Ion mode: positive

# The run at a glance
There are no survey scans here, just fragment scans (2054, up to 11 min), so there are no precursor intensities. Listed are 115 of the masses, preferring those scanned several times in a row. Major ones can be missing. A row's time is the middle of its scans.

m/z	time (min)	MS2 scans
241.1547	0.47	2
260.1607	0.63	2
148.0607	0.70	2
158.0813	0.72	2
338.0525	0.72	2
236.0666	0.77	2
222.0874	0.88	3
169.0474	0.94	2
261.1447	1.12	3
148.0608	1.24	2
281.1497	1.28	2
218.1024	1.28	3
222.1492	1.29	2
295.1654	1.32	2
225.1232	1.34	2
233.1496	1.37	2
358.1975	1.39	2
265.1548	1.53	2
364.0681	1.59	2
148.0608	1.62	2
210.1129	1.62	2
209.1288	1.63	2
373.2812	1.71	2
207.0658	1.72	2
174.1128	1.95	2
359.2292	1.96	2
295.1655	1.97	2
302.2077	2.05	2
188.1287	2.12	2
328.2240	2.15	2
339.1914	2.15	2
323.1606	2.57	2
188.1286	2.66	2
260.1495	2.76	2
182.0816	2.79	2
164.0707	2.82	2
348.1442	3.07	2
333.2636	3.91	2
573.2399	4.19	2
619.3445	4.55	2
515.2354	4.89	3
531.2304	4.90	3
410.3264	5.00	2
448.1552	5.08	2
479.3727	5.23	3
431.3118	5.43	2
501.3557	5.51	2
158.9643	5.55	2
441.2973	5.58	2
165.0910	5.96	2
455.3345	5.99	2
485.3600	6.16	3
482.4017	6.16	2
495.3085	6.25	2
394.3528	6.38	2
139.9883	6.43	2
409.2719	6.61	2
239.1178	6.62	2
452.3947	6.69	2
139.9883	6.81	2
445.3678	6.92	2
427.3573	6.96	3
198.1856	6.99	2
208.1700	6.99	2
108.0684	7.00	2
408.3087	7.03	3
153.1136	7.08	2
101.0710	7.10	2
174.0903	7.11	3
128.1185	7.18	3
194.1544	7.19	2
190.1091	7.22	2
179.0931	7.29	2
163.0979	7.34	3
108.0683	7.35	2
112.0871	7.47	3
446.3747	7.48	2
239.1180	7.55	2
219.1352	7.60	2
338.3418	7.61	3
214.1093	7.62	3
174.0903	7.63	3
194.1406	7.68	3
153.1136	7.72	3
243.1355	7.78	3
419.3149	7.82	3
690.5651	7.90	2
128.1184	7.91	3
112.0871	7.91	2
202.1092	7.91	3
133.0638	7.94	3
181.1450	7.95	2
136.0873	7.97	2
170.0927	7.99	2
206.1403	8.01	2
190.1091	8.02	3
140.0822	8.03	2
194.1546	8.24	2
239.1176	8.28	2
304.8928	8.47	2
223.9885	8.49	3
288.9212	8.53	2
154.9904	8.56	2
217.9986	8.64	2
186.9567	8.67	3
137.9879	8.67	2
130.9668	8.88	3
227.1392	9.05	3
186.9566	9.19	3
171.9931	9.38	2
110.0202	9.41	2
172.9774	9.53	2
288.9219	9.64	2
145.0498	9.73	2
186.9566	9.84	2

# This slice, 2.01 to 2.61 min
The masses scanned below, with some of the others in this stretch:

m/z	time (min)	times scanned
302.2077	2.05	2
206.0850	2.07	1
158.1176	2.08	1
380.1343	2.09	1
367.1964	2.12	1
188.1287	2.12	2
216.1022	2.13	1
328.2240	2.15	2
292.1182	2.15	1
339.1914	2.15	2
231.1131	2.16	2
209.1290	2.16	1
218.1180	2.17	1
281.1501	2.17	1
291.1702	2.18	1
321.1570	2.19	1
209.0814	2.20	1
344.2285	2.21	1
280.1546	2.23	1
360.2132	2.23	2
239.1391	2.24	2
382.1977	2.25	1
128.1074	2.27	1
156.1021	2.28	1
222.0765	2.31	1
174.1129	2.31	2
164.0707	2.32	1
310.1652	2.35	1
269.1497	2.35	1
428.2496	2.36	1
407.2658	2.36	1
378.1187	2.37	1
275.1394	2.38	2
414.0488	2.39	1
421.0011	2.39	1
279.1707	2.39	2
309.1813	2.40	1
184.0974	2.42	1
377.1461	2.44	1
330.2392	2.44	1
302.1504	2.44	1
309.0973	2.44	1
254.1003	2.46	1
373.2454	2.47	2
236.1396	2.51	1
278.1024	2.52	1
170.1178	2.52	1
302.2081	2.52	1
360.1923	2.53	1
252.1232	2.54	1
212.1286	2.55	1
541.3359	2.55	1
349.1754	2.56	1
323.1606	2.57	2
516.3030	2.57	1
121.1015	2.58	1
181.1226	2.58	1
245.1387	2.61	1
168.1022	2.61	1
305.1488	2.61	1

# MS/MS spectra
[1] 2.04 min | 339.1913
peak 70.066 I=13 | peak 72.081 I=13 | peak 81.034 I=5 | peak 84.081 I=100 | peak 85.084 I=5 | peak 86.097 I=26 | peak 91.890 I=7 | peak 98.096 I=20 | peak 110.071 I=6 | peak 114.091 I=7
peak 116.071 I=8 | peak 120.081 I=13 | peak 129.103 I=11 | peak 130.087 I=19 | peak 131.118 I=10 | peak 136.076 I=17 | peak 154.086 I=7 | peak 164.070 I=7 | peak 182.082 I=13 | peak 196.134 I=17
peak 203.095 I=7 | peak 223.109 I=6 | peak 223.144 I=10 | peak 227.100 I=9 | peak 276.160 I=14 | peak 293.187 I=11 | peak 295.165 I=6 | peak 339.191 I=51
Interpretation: Best ion formula, uncertain: C17H27N2O5+. A better scan would help confirm this.
Annotated peaks:
  70.066 C4H8N+
  72.081 C4H10N+
  81.034 C5H5O+
  84.081 C5H10N+
  86.097 C5H12N+
  98.096 C6H12N+
  114.091 C6H12NO+
  116.071 C5H10NO2+
  120.081 C8H10N+
  129.103 C6H13N2O+
  130.087 C6H12NO2+
  131.118 C6H15N2O+
  136.076 C8H10NO+
  154.086 C8H12NO2+
  164.070 C9H10NO2+
  182.082 C9H12NO3+
  196.134 C11H18NO2+
  223.109 C11H15N2O3+
  223.144 C12H19N2O2+
  276.160 C16H22NO3+
  293.187 C16H25N2O3+
  295.165 C15H23N2O4+
  339.191 C17H27N2O5+ precursor

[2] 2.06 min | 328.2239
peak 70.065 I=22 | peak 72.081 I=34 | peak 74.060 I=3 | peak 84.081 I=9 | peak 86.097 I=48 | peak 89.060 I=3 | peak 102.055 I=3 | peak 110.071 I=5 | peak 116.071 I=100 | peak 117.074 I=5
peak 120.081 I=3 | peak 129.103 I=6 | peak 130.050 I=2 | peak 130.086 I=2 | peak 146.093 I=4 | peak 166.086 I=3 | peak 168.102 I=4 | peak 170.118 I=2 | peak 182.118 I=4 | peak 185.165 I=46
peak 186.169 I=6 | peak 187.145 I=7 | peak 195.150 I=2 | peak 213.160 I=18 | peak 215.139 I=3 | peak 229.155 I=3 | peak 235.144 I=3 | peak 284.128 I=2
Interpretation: Likely formula C16H29N3O4 ([M+H]+, ion C16H30N3O4+). Likely class: Carboxylic acids and derivatives.
Annotated peaks:
  70.065 C4H8N+
  72.081 C4H10N+
  84.081 C5H10N+
  86.097 C5H12N+
  110.071 C5H8N3+
  116.071 C5H10NO2+
  129.103 C6H13N2O+
  185.165 C10H21N2O+
  187.145 C9H19N2O2+
  213.160 C11H21N2O2+
Ranked candidates for C16H29N3O4 [M+H]+:
  Ile-Val-Pro, CCC(C)C(N)C(=O)NC(C(=O)N1CCCC1C(=O)O)C(C)C (10%)
  Val-Ile-Pro, CCC(C)C(NC(=O)C(N)C(C)C)C(=O)N1CCCC1C(=O)O (8%)
  Leu-Val-Pro, CC(C)CC(N)C(=O)NC(C(=O)N1CCCC1C(=O)O)C(C)C (6%)
  Val-Leu-Pro, CC(C)CC(NC(=O)C(N)C(C)C)C(=O)N1CCCC1C(=O)O (4%)
  other (72%)

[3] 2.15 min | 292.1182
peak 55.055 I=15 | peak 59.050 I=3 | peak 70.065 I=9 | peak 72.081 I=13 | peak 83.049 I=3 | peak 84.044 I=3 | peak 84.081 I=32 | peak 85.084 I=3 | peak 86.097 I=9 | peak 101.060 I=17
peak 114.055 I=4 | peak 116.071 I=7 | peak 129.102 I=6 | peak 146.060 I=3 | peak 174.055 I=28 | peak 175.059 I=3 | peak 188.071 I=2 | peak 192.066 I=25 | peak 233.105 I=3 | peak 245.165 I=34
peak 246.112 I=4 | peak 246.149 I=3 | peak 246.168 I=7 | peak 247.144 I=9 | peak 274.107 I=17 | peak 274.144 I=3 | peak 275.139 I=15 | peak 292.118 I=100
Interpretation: Ion formula C15H18NO5+; adduct and structure open. A better scan would help confirm this.
Annotated peaks:
  55.055 C4H7+
  59.050 C3H7O+
  70.065 C4H8N+
  72.081 C4H10N+
  83.049 C5H7O+
  84.044 C4H6NO+
  84.081 C5H10N+
  86.097 C5H12N+
  101.060 C5H9O2+
  114.055 C5H8NO2+
  116.071 C5H10NO2+
  146.060 C9H8NO+
  174.055 C10H8NO2+
  188.071 C11H10NO2+
  192.066 C10H10NO3+
  246.112 C14H16NO3+
  274.107 C15H16NO4+
  292.118 C15H18NO5+ precursor

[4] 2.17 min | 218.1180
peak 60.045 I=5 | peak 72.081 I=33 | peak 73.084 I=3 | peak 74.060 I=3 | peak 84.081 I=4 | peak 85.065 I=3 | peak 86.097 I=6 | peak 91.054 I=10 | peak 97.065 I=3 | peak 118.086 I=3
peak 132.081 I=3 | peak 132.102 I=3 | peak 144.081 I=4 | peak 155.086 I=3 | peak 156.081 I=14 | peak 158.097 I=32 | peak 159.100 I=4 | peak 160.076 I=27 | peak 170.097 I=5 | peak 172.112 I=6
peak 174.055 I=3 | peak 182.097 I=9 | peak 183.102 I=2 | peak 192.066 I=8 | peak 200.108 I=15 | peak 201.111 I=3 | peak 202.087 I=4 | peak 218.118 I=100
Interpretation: Ion formula C13H16NO2+; adduct and structure open.
Annotated peaks:
  60.045 C2H6NO+
  72.081 C4H10N+
  74.060 C3H8NO+
  84.081 C5H10N+
  85.065 C5H9O+
  86.097 C5H12N+
  91.054 C7H7+
  97.065 C6H9O+
  118.086 C5H12NO2+
  132.081 C9H10N+
  144.081 C10H10N+
  155.086 C12H11+
  156.081 C11H10N+
  158.097 C11H12N+
  160.076 C10H10NO+
  170.097 C12H12N+
  172.112 C12H14N+
  174.055 C10H8NO2+
  182.097 C13H12N+
  200.108 C13H14NO+
  202.087 C12H12NO2+
  218.118 C13H16NO2+ precursor

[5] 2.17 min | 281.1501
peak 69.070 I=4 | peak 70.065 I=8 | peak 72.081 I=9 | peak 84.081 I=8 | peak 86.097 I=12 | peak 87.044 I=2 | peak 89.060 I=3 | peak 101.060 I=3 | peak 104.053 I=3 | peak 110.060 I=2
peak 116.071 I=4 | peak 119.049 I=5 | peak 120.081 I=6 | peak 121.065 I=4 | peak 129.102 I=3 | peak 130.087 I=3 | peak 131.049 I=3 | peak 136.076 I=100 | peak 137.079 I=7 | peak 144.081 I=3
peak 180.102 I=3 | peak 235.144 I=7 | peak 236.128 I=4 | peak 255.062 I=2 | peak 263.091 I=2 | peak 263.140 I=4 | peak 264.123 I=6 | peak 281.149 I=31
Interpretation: [M+H]+ of C14H20N2O4. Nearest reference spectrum Tyrosyl-Valine, CC(C)C(NC(=O)C(N)Cc1ccc(O)cc1)C(=O)O; the fit is partial, so an isomer is as likely. Class: Organic acids and derivatives > Carboxylic acids and derivatives.
Annotated peaks:
  84.081 C5H10N+
  86.097 C5H12N+
  116.071 C5H10NO2+
  119.049 C8H7O+
  120.081 C8H10N+
  121.065 C8H9O+
  129.102 C6H13N2O+
  136.076 C8H10NO+
  235.144 C13H19N2O2+
  236.128 C13H18NO3+
  263.140 C14H19N2O3+
  264.123 C14H18NO4+
  281.149 C14H21N2O4+ precursor

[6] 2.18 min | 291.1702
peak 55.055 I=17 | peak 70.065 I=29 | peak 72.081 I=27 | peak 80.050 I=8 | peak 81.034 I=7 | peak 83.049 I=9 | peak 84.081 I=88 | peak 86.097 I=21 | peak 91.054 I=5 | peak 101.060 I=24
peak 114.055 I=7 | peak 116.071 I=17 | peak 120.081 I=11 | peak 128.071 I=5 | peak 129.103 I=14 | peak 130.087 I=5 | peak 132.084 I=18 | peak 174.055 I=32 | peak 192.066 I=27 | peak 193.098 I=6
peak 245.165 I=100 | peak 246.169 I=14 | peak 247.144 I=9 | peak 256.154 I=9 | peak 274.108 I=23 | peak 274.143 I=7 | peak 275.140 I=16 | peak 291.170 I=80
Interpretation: Ion formula C16H23N2O3+; adduct and structure open.
Annotated peaks:
  55.055 C4H7+
  70.065 C4H8N+
  72.081 C4H10N+
  80.050 C5H6N+
  81.034 C5H5O+
  83.049 C5H7O+
  84.081 C5H10N+
  86.097 C5H12N+
  91.054 C7H7+
  101.060 C5H9O2+
  114.055 C5H8NO2+
  116.071 C5H10NO2+
  120.081 C8H10N+
  128.071 C6H10NO2+
  129.103 C6H13N2O+
  130.087 C6H12NO2+
  174.055 C10H8NO2+
  192.066 C10H10NO3+
  193.098 C10H13N2O2+
  245.165 C15H21N2O+
  247.144 C14H19N2O2+
  275.140 C15H19N2O3+
  291.170 C16H23N2O3+ precursor

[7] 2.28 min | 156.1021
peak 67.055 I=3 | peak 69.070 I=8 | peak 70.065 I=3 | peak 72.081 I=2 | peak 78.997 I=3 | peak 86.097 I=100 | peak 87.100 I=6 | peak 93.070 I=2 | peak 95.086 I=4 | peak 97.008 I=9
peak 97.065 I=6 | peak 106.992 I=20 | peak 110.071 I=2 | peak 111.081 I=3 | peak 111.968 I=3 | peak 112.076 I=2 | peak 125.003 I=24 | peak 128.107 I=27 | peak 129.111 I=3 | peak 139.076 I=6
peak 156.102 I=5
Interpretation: Ion formula C8H14NO2+; adduct and structure open.
Annotated peaks:
  69.070 C5H9+
  86.097 C5H12N+
  95.086 C7H11+
  97.065 C6H9O+
  128.107 C7H14NO+
  139.076 C8H11O2+
  156.102 C8H14NO2+ precursor

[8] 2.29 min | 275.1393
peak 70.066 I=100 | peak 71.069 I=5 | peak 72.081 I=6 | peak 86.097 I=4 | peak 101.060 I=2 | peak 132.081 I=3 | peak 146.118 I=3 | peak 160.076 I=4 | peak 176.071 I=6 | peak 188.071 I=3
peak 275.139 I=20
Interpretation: Likely formula C15H18N2O3 ([M+H]+, ion C15H19N2O3+).
Annotated peaks:
  70.066 C4H8N+
  72.081 C4H10N+
  86.097 C5H12N+
  160.076 C10H10NO+
  176.071 C10H10NO2+
  275.139 C15H19N2O3+ precursor
Ranked candidates for C15H18N2O3 [M+H]+:
  O=C(O)C1Cc2ccccc2CN1C(=O)C1CCCN1 (18%)
  O=C(O)C1Cc2ccccc2C(C(=O)C2CCCN2)N1 (in silico) (7%)
  other (75%)

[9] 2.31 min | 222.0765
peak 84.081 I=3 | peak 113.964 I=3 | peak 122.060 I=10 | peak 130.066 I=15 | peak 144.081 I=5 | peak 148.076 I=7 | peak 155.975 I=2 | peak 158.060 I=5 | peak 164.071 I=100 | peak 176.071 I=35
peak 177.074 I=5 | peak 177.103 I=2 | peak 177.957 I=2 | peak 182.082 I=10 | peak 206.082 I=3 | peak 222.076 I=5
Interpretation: Ion formula C11H12NO4+; adduct and structure open.
Annotated peaks:
  122.060 C7H8NO+
  130.066 C9H8N+
  144.081 C10H10N+
  148.076 C9H10NO+
  158.060 C10H8NO+
  164.071 C9H10NO2+
  176.071 C10H10NO2+
  222.076 C11H12NO4+ precursor

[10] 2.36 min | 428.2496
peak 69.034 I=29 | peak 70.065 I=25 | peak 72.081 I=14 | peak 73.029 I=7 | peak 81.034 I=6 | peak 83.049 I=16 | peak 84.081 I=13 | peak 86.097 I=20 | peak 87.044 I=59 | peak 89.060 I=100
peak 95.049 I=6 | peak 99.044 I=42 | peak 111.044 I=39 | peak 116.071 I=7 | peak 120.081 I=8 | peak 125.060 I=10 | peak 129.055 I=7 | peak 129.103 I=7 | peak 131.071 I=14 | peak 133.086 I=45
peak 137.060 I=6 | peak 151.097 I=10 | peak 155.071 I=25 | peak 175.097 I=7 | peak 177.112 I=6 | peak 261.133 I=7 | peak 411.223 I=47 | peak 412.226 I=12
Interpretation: Ion formula C18H38NO10+; adduct and structure open.
Annotated peaks:
  69.034 C4H5O+
  73.029 C3H5O2+
  81.034 C5H5O+
  83.049 C5H7O+
  87.044 C4H7O2+
  89.060 C4H9O2+
  95.049 C6H7O+
  99.044 C5H7O2+
  111.044 C6H7O2+
  125.060 C7H9O2+
  129.055 C6H9O3+
  131.071 C6H11O3+
  133.086 C6H13O3+
  137.060 C8H9O2+
  151.097 C6H15O4+
  155.071 C8H11O3+
  175.097 C8H15O4+
  177.112 C8H17O4+
  411.223 C18H35O10+

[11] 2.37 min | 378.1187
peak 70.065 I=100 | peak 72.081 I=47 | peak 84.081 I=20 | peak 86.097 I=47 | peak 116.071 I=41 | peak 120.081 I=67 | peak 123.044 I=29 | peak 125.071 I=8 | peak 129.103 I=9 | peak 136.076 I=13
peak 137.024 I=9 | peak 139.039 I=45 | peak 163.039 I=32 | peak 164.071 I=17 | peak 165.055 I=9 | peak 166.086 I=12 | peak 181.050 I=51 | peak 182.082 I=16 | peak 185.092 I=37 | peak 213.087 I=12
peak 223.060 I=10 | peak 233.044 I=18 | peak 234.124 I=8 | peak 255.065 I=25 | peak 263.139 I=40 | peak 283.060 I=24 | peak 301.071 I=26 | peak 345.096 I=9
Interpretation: Ion formula C18H20NO8+; adduct and structure open.
Annotated peaks:
  123.044 C7H7O2+
  137.024 C7H5O3+
  139.039 C7H7O3+
  163.039 C9H7O3+
  164.071 C9H10NO2+
  165.055 C9H9O3+
  166.086 C9H12NO2+
  181.050 C9H9O4+
  182.082 C9H12NO3+
  223.060 C11H11O5+
  233.044 C12H9O5+
  255.065 C15H11O4+
  283.060 C16H11O5+
  301.071 C16H13O6+

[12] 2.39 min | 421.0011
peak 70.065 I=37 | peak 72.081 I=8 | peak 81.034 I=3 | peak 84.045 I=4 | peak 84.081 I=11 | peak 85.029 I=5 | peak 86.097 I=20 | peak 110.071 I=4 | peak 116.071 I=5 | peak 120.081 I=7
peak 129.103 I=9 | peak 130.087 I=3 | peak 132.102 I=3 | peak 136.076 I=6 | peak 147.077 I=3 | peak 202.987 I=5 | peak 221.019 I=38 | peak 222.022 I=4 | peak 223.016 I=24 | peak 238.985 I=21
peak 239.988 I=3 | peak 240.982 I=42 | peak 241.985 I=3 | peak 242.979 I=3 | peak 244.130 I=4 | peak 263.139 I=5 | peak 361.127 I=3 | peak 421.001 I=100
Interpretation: Small ions: 147.077 C5H11N2O3+, 136.076 C8H10NO+, 132.102 C6H14NO2+, 130.087 C6H12NO2+, 129.103 C6H13N2O+, 120.081 C8H10N+, 116.071 C5H10NO2+, 110.071 C5H8N3+, 86.097 C5H12N+, 85.029 C4H5O2+, 84.081 C5H10N+, 84.045 C4H6NO+, 81.034 C5H5O+, 72.081 C4H10N+, 70.065 C4H8N+. Often a marker: 120.081 (phenylalanine immonium), 86.097 (leucine or isoleucine immonium), 84.081 (lysine or pipecolate immonium); isomers are possible. Formula: undetermined. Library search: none.

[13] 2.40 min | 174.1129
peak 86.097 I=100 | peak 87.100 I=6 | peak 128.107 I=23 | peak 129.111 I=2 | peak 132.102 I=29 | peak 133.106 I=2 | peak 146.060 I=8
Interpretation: Neutral formula C8H15NO3 ([M+H]+); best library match N-acetyl-l-leucine, SMILES CC(=O)NC(CC(C)C)C(=O)O. No standard was run, so an isomer is possible. Belongs to Organic acids and derivatives / Carboxylic acids and derivatives.
Annotated peaks:
  86.097 C5H12N+
  128.107 C7H14NO+
  132.102 C6H14NO2+

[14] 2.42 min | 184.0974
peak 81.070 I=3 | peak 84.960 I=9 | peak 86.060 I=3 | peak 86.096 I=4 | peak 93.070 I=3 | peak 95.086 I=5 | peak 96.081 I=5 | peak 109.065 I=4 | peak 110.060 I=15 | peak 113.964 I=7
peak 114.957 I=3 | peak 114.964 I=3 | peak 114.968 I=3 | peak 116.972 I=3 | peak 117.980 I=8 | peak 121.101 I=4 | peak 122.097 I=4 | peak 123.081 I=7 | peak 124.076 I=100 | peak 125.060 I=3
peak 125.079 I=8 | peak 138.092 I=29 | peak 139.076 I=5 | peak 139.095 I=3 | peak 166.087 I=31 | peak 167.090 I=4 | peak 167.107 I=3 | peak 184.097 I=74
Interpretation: Likely formula C9H13NO3 ([M+H]+, ion C9H14NO3+).
Annotated peaks:
  86.096 C5H12N+
  95.086 C7H11+
  96.081 C6H10N+
  109.065 C7H9O+
  110.060 C6H8NO+
  122.097 C8H12N+
  123.081 C8H11O+
  124.076 C7H10NO+
  138.092 C8H12NO+
  139.076 C8H11O2+
  166.087 C9H12NO2+
  184.097 C9H14NO3+ precursor
Ranked candidates for C9H13NO3 [M+H]+:
  CC1(C)OC(=O)C2C(=O)NCCC21 (7%)
  O=C(O)CC12CCCN1C(=O)CC2 (in silico) (4%)
  other (89%)

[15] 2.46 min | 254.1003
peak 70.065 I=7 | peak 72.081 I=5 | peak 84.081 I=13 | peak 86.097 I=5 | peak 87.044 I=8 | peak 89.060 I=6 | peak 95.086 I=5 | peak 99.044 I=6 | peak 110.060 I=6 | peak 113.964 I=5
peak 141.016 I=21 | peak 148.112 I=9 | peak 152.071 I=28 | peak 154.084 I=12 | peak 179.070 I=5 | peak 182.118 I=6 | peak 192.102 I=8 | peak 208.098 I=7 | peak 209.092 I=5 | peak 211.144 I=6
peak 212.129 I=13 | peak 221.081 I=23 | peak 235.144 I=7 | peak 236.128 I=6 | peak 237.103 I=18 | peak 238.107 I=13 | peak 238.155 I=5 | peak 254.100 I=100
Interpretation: Best ion formula, uncertain: C10H17NNaO5+. This ion alone may not settle the call.
Annotated peaks:
  70.065 C4H8N+
  72.081 C4H10N+
  84.081 C5H10N+
  86.097 C5H12N+
  87.044 C4H7O2+
  89.060 C4H9O2+
  95.086 C7H11+
  99.044 C5H7O2+
  110.060 C6H8NO+
  141.016 C4H6NaO4+
  152.071 C8H10NO2+
  154.084 C6H13NNaO2+
  179.070 C10H11O3+
  254.100 C10H17NNaO5+ precursor

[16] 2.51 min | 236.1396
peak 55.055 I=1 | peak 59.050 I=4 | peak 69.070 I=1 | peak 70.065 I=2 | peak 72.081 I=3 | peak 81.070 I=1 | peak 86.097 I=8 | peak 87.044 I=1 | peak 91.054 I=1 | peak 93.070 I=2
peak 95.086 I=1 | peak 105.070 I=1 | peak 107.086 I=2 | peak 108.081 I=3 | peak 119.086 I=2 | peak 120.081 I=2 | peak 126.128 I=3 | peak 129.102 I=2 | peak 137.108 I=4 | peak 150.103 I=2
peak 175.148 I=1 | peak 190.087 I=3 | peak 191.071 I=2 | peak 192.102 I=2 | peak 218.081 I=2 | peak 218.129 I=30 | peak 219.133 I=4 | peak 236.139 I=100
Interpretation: Ion formula C12H18N3O2+; adduct and structure open.
Annotated peaks:
  55.055 C4H7+
  59.050 C3H7O+
  69.070 C5H9+
  70.065 C4H8N+
  72.081 C4H10N+
  81.070 C6H9+
  86.097 C5H12N+
  87.044 C4H7O2+
  91.054 C7H7+
  93.070 C7H9+
  95.086 C7H11+
  105.070 C8H9+
  107.086 C8H11+
  108.081 C7H10N+
  119.086 C9H11+
  120.081 C8H10N+
  126.128 C8H16N+
  129.102 C6H13N2O+
  137.108 C8H13N2+
  150.103 C8H12N3+
  190.087 C11H12NO2+
  192.102 C11H14NO2+
  218.129 C12H16N3O+
  236.139 C12H18N3O2+ precursor

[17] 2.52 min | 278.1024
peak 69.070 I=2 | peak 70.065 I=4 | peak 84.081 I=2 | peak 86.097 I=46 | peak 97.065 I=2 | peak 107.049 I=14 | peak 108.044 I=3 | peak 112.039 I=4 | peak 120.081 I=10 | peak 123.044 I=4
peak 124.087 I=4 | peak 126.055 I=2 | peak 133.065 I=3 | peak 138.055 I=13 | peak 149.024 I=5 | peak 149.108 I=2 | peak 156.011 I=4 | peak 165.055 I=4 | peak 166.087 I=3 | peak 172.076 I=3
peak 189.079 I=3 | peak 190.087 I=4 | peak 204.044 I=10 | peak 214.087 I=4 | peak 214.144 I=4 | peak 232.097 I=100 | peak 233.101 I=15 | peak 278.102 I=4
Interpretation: Ion formula C14H16NO5+; adduct and structure open.
Annotated peaks:
  107.049 C7H7O+
  120.081 C8H10N+
  138.055 C7H8NO2+
  149.024 C8H5O3+
  165.055 C9H9O3+
  190.087 C11H12NO2+
  214.087 C13H12NO2+
  232.097 C13H14NO3+
  278.102 C14H16NO5+ precursor

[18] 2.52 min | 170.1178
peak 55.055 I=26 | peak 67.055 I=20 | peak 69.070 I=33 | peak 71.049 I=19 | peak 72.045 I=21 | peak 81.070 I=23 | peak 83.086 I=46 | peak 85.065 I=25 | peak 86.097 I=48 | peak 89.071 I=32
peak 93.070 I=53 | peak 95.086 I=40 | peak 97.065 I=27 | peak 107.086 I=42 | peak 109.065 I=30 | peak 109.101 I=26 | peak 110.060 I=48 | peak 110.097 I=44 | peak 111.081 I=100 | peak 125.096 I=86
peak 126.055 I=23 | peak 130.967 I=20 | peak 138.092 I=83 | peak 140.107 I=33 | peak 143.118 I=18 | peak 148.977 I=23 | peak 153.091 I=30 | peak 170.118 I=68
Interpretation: Ion formula C9H16NO2+; adduct and structure open.
Annotated peaks:
  55.055 C4H7+
  67.055 C5H7+
  69.070 C5H9+
  71.049 C4H7O+
  72.045 C3H6NO+
  81.070 C6H9+
  83.086 C6H11+
  85.065 C5H9O+
  86.097 C5H12N+
  93.070 C7H9+
  95.086 C7H11+
  97.065 C6H9O+
  107.086 C8H11+
  109.065 C7H9O+
  109.101 C8H13+
  110.060 C6H8NO+
  110.097 C7H12N+
  111.081 C7H11O+
  125.096 C8H13O+
  126.055 C6H8NO2+
  138.092 C8H12NO+
  140.107 C8H14NO+
  153.091 C9H13O2+
  170.118 C9H16NO2+ precursor

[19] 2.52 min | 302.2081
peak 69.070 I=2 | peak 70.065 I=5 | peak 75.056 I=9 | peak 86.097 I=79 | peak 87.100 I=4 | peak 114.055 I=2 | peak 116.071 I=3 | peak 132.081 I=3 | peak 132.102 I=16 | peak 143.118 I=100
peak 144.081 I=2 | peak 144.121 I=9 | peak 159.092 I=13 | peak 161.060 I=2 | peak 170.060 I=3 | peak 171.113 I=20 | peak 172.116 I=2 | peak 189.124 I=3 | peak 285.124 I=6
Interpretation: Level 3: related to the [M+H]+ ion of ValylIsoleucine, CCC(C)C(NC(=O)C(N)C(C)C)C(=O)O, with +C3H5NO (+71.0371 Da). Likely C14H27N3O4, observed as [M+H]+. Treat the relationship as a lead only.
Annotated peaks:
  70.065 C4H8N+
  86.097 C5H12N+
  116.071 C5H10NO2+
  132.102 C6H14NO2+
  143.118 C7H15N2O+

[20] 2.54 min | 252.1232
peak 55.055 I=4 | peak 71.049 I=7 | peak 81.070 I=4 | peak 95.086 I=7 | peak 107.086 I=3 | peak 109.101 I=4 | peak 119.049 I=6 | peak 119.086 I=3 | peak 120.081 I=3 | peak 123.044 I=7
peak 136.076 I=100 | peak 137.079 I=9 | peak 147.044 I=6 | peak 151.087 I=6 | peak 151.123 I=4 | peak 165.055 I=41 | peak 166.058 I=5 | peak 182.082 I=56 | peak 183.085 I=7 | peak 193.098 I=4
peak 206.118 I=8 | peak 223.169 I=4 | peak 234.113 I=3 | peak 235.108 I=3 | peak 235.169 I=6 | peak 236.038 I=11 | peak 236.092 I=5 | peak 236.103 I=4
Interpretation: [M+H]+ of C13H17NO4. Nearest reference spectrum Tyr-C4:0, CCCC(=O)NC(Cc1ccc(O)cc1)C(=O)O; the fit is partial, so an isomer is as likely.
Annotated peaks:
  71.049 C4H7O+
  119.049 C8H7O+
  120.081 C8H10N+
  123.044 C7H7O2+
  136.076 C8H10NO+
  147.044 C9H7O2+
  165.055 C9H9O3+
  182.082 C9H12NO3+
  206.118 C12H16NO2+

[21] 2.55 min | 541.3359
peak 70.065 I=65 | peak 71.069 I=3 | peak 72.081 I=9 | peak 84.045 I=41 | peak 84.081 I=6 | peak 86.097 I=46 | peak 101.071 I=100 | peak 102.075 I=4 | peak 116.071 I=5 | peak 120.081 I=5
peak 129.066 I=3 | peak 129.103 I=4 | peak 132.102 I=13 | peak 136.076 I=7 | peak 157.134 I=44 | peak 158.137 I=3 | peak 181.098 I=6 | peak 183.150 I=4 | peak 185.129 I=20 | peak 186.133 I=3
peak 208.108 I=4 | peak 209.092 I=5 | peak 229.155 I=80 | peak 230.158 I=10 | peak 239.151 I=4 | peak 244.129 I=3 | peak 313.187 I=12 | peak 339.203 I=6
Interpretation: Likely formula C25H44N6O7 ([M+H]+, ion C25H45N6O7+).
Annotated peaks:
  70.065 C4H8N+
  72.081 C4H10N+
  84.045 C4H6NO+
  84.081 C5H10N+
  86.097 C5H12N+
  101.071 C4H9N2O+
  116.071 C5H10NO2+
  120.081 C8H10N+
  132.102 C6H14NO2+
  136.076 C8H10NO+
  157.134 C8H17N2O+
  181.098 C9H13N2O2+
  185.129 C9H17N2O2+
  209.092 C10H13N2O3+
  229.155 C11H21N2O3+
  313.187 C14H25N4O4+
  339.203 C16H27N4O4+

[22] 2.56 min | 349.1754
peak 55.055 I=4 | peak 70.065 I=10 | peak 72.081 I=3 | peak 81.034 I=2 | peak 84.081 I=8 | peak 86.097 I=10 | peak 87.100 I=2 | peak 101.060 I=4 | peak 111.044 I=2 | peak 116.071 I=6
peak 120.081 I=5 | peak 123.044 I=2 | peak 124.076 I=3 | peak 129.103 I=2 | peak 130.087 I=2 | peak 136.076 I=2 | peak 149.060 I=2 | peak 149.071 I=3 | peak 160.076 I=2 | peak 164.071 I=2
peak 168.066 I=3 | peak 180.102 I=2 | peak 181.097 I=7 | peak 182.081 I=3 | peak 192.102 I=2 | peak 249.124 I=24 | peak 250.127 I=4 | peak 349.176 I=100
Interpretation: Ion formula C18H25N2O5+; adduct and structure open. Likely class: Carboxylic acids and derivatives.
Annotated peaks:
  55.055 C4H7+
  70.065 C4H8N+
  72.081 C4H10N+
  81.034 C5H5O+
  84.081 C5H10N+
  86.097 C5H12N+
  101.060 C5H9O2+
  111.044 C6H7O2+
  116.071 C5H10NO2+
  120.081 C8H10N+
  123.044 C7H7O2+
  124.076 C7H10NO+
  129.103 C6H13N2O+
  130.087 C6H12NO2+
  136.076 C8H10NO+
  149.060 C9H9O2+
  149.071 C8H9N2O+
  160.076 C10H10NO+
  164.071 C9H10NO2+
  168.066 C8H10NO3+
  180.102 C10H14NO2+
  181.097 C9H13N2O2+
  182.081 C9H12NO3+
  192.102 C11H14NO2+
  249.124 C13H17N2O3+
  349.176 C18H25N2O5+ precursor

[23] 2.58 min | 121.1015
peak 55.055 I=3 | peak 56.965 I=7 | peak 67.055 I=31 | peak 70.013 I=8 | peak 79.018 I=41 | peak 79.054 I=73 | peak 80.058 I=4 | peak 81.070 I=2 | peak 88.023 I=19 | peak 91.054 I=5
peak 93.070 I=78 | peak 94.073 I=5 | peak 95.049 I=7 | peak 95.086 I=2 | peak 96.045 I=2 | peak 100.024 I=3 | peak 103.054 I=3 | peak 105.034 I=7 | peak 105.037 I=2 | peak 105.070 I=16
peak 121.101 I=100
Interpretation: Ion formula C9H13+; adduct and structure open.
Annotated peaks:
  55.055 C4H7+
  67.055 C5H7+
  79.054 C6H7+
  91.054 C7H7+
  93.070 C7H9+
  105.070 C8H9+
  121.101 C9H13+ precursor

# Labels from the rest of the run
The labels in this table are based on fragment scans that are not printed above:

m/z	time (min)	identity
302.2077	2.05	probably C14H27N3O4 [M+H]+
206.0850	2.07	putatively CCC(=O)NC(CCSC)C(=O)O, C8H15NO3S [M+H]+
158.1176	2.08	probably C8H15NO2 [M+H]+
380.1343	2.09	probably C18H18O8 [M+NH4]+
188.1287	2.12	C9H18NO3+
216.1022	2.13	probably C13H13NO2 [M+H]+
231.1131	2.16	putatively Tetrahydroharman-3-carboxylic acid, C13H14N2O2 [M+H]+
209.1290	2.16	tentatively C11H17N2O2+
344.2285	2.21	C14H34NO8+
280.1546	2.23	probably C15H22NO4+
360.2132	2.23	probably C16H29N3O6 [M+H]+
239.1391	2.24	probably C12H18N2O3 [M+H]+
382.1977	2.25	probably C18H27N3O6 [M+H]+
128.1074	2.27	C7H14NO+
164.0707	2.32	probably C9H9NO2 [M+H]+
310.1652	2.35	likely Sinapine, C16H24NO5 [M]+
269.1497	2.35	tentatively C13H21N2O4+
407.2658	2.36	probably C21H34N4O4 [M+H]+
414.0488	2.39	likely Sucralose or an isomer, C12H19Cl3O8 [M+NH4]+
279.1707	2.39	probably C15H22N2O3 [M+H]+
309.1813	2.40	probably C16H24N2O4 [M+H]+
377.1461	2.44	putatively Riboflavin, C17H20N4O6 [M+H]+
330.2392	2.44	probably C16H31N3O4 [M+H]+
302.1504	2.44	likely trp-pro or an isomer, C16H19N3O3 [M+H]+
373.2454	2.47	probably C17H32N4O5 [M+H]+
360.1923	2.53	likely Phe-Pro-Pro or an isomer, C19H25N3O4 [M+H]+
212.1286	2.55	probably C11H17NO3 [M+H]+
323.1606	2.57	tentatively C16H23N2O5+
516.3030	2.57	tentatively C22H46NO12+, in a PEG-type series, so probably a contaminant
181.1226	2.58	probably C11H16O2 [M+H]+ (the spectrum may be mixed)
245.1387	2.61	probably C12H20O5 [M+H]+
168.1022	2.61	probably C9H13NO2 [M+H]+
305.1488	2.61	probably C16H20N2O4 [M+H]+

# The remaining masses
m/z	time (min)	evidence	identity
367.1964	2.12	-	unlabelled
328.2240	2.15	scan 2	probably C16H29N3O4 [M+H]+
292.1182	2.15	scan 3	probably C15H18NO5+
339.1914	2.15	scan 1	tentatively C17H27N2O5+
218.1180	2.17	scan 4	C13H16NO2+
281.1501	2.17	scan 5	tentatively Tyrosyl-Valine or an isomer, C14H20N2O4 [M+H]+
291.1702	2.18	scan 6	C16H23N2O3+
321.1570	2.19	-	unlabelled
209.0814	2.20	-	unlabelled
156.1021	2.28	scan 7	C8H14NO2+
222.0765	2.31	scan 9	C11H12NO4+
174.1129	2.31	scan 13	putatively N-acetyl-l-leucine or an isomer, C8H15NO3 [M+H]+
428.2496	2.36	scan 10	C18H38NO10+, in a PEG-type series, so probably a contaminant
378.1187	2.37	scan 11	C18H20NO8+
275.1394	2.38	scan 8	probably C15H18N2O3 [M+H]+
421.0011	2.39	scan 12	unlabelled
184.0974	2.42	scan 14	probably C9H13NO3 [M+H]+
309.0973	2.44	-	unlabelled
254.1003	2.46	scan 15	tentatively C10H17NNaO5+
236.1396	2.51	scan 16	C12H18N3O2+
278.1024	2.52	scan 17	C14H16NO5+
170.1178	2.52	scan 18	C9H16NO2+
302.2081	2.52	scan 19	probably C14H27N3O4 [M+H]+
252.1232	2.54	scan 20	tentatively Tyr-C4:0 or an isomer, C13H17NO4 [M+H]+
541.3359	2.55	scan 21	probably C25H44N6O7 [M+H]+
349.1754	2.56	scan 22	C18H25N2O5+
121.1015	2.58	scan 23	C9H13+